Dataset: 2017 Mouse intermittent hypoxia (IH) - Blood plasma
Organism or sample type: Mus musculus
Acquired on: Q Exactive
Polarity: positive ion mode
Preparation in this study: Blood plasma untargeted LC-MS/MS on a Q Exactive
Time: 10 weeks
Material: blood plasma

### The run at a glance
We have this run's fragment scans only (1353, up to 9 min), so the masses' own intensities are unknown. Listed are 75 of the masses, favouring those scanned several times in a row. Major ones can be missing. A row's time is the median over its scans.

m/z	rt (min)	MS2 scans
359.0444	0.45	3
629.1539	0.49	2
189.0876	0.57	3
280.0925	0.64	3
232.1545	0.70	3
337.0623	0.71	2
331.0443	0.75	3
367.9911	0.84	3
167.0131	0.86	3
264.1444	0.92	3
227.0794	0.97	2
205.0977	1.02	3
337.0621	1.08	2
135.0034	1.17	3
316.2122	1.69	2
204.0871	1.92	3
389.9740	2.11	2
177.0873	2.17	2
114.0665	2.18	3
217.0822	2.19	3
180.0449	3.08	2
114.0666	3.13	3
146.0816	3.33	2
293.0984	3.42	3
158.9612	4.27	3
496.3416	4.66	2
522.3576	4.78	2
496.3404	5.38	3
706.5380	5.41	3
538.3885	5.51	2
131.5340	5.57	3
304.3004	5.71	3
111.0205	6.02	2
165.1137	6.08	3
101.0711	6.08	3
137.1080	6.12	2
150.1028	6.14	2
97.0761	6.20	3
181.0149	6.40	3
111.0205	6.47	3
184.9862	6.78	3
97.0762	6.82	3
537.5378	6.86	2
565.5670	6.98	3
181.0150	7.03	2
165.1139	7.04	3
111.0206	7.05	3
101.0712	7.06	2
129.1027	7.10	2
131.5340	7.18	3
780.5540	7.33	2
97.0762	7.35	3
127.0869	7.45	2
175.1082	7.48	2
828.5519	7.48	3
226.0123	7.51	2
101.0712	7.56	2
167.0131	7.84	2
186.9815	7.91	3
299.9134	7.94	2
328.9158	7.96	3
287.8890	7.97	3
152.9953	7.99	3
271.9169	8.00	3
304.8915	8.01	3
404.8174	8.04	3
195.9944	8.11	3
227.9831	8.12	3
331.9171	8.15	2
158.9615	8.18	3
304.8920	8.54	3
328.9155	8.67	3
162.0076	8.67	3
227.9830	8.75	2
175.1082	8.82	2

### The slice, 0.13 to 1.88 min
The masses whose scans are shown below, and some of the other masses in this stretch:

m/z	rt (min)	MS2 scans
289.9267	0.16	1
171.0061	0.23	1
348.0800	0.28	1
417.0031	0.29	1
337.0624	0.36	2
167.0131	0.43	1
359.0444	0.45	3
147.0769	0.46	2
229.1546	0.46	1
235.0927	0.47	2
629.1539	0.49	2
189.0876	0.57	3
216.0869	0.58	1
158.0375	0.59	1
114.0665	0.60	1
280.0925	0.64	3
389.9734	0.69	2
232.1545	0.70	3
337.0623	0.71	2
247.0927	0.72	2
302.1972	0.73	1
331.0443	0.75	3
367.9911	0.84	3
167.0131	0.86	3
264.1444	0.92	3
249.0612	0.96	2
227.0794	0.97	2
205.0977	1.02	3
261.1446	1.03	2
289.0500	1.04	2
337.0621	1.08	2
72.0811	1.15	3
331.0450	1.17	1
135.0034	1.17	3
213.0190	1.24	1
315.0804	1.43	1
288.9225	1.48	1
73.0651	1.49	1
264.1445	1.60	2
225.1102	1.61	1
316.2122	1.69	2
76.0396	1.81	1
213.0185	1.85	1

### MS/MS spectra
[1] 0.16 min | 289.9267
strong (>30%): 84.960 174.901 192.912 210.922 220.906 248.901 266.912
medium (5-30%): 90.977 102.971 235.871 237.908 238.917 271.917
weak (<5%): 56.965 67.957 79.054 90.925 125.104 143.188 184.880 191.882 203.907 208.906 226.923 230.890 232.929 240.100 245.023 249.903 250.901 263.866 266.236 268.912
Reads as inorganic or metal-containing ion. Confidence 0.80.

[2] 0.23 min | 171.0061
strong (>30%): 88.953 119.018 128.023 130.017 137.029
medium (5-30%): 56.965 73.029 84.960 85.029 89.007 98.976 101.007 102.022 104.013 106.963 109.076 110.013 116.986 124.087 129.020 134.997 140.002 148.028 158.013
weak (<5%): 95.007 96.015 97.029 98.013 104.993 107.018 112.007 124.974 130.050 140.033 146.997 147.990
Precursor loses H3PO4 to 73.029. Fragments with one fitting formula: 73.029 C3H5O2+.

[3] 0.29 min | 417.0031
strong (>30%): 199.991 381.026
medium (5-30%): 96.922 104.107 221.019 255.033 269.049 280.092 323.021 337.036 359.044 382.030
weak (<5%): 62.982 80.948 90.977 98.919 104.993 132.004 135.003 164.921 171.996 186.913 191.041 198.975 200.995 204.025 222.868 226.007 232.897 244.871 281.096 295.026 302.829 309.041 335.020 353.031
Precursor loses HCl to 381.026. Fragments with one fitting formula: 104.107 C5H14NO+.

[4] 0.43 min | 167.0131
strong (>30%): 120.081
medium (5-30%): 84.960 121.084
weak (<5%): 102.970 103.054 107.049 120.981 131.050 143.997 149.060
Probably not a sample metabolite as such: calcium adduct ion, CaC5H7N2O2+. A better scan would help confirm this. Confidence 0.84.

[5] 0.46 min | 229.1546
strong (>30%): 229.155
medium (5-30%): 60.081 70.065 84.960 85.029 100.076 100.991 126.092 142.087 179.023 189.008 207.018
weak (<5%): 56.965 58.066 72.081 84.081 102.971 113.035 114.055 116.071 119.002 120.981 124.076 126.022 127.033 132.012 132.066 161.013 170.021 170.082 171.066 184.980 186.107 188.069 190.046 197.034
Ion formula probably C11H21N2O3+. Confidence 0.55.
Annotated peaks:
  229.155 C11H21N2O3+ precursor
  170.082 C8H12NO3+ (loss of C3H9N)
  142.087 C7H12NO2+ (loss of C4H9NO)
  132.066 C5H10NO3+ (loss of C6H11N)
  126.092 C7H12NO+
  124.076 C7H10NO+
  116.071 C5H10NO2+
  114.055 C5H8NO2+
  113.035 C4H5N2O2+
  100.076 C5H10NO+
  85.029 C4H5O2+
  84.081 C5H10N+
  72.081 C4H10N+
  70.065 C4H8N+
  60.081 C3H10N+
  58.066 C3H8N+

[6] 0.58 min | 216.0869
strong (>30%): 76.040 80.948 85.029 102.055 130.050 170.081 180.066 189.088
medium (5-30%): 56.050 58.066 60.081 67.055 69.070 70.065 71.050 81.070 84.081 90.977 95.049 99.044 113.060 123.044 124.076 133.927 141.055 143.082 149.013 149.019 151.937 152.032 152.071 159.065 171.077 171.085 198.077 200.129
Ion formula probably C9H14NO5+. Confidence 0.85.
Annotated peaks:
  198.077 C9H12NO4+ (loss of H2O)
  180.066 C9H10NO3+ (loss of 2 H2O)
  170.081 C8H12NO3+ (loss of CH2O2)
  159.065 C7H11O4+ (loss of C2H3NO)
  152.071 C8H10NO2+ (loss of CH2O2 + H2O)
  141.055 C7H9O3+ (loss of C2H5NO2)
  130.050 C5H8NO3+ (loss of C4H6O2)
  124.076 C7H10NO+ (loss of C2H4O4)
  123.044 C7H7O2+ (loss of C2H7NO3)
  113.060 C6H9O2+
  102.055 C4H8NO2+
  99.044 C5H7O2+
  95.049 C6H7O+
  85.029 C4H5O2+
  84.081 C5H10N+
  81.070 C6H9+
  76.040 C2H6NO2+
  71.050 C4H7O+
  70.065 C4H8N+
  69.070 C5H9+
  67.055 C5H7+
  60.081 C3H10N+
  58.066 C3H8N+
  56.050 C3H6N+

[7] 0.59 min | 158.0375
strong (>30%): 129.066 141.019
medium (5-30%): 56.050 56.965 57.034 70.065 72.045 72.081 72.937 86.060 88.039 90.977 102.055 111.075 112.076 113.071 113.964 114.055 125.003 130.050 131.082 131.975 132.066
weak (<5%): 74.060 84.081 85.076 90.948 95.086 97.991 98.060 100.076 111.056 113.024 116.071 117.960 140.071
Fragments with one fitting formula: 72.045 C3H6NO+, 70.065 C4H8N+, 57.034 C3H5O+, 56.050 C3H6N+.

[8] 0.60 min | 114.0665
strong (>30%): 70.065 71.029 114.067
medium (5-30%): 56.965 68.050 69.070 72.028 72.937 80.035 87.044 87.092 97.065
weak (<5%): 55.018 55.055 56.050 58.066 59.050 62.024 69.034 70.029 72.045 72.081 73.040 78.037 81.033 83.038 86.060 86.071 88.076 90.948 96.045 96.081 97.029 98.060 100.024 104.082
Ion formula probably C4H8N3O+. Another ion of the same compound would help confirm this. Some main peaks are unassigned, so the spectrum may be mixed.

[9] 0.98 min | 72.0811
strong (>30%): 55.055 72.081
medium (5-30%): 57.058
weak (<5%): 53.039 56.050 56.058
The ion is C4H10N+. Confidence 1.00.
Annotated peaks:
  72.081 C4H10N+ precursor
  55.055 C4H7+ (loss of NH3)

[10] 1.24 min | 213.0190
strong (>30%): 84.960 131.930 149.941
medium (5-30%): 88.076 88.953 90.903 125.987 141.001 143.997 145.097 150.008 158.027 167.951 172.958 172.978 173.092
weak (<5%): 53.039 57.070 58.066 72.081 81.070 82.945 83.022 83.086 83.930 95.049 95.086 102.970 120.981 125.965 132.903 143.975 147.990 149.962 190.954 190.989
Reads as inorganic or metal-containing ion. Confidence 0.80.

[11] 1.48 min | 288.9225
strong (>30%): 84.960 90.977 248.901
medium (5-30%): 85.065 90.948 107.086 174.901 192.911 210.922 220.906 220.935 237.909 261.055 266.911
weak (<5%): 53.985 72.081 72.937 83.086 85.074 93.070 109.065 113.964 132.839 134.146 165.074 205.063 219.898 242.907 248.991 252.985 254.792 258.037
Reads as inorganic or metal-containing ion. Confidence 0.80.

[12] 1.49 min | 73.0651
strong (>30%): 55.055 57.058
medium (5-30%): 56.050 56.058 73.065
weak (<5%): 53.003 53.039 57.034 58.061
C4H9O+; most likely C4H8O as [M+H]+. No structure assigned. Confidence 0.97.
Ranked candidates for C4H8O [M+H]+:
  2-methylpropanal, CC(C)C=O: 0.39
  Butanone, CCC(C)=O: 0.11
  other: 0.50
Annotated peaks:
  73.065 C4H9O+ precursor
  57.034 C3H5O+ (loss of CH4)
  55.055 C4H7+ (loss of H2O)

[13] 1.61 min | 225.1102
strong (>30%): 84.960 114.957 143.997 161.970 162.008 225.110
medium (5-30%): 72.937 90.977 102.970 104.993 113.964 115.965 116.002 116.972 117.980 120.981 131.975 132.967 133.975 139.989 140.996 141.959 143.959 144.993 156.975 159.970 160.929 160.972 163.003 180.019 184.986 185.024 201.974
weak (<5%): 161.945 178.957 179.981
No annotation.

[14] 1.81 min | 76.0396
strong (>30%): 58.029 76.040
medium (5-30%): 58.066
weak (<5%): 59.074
Ion formula probably C2H6NO2+. May be an in-source fragment. Confidence 0.83.
Annotated peaks:
  76.040 C2H6NO2+ precursor
  58.029 C2H4NO+ (loss of H2O)

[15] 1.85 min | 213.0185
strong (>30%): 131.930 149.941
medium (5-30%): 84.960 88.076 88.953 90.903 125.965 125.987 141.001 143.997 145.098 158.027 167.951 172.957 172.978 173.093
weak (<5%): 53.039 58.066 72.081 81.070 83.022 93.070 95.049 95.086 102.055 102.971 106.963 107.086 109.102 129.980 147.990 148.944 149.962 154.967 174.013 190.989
Reads as inorganic or metal-containing ion. Confidence 0.80.

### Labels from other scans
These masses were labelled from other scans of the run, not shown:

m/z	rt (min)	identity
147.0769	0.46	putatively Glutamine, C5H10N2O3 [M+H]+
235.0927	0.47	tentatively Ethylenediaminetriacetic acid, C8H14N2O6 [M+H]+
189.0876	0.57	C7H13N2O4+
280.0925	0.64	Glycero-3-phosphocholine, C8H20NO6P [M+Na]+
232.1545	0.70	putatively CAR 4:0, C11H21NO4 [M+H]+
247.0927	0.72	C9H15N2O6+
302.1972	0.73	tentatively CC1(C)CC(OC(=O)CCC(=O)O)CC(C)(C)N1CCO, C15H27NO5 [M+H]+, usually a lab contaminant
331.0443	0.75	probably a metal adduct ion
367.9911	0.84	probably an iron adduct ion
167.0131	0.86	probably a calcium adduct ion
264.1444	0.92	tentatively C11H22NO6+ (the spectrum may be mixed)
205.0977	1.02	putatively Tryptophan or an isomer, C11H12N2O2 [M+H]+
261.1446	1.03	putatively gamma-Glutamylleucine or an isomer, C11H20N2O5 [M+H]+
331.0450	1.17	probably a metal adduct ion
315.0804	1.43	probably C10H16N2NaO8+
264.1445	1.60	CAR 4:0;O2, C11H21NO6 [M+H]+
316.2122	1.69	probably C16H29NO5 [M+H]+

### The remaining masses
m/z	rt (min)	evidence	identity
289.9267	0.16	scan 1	probably an inorganic or metal-containing ion
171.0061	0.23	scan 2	not assigned
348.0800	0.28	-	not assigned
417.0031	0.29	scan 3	not assigned
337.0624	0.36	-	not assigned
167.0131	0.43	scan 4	probably a calcium adduct ion
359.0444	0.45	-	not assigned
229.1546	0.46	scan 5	tentatively C11H21N2O3+
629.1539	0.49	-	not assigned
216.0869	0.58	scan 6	tentatively C9H14NO5+
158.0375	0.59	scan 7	not assigned
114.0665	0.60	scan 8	tentatively C4H8N3O+ (the spectrum may be mixed)
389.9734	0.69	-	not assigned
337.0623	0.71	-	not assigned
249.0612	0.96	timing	probably [M+2Na-H]+ of the molecule that gives 205.0977 (putatively Tryptophan or an isomer)
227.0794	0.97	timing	probably [M+Na]+ of the molecule that gives 205.0977 (putatively Tryptophan or an isomer)
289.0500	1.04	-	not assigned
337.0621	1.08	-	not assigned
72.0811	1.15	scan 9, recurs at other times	C4H10N+ (perhaps background, or a peak's tail)
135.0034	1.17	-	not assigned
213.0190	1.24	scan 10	probably an inorganic or metal-containing ion
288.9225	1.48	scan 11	probably an inorganic or metal-containing ion
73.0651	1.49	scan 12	probably C4H8O [M+H]+
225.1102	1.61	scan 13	not assigned
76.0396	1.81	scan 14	tentatively C2H6NO2+
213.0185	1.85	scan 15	probably an inorganic or metal-containing ion

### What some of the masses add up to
- At 1.02 min, 3 masses probably come from one molecule, putatively Tryptophan or an isomer (C11H12N2O2): 205.0977 [M+H]+, 227.0794 [M+Na]+ and 249.0612 [M+2Na-H]+.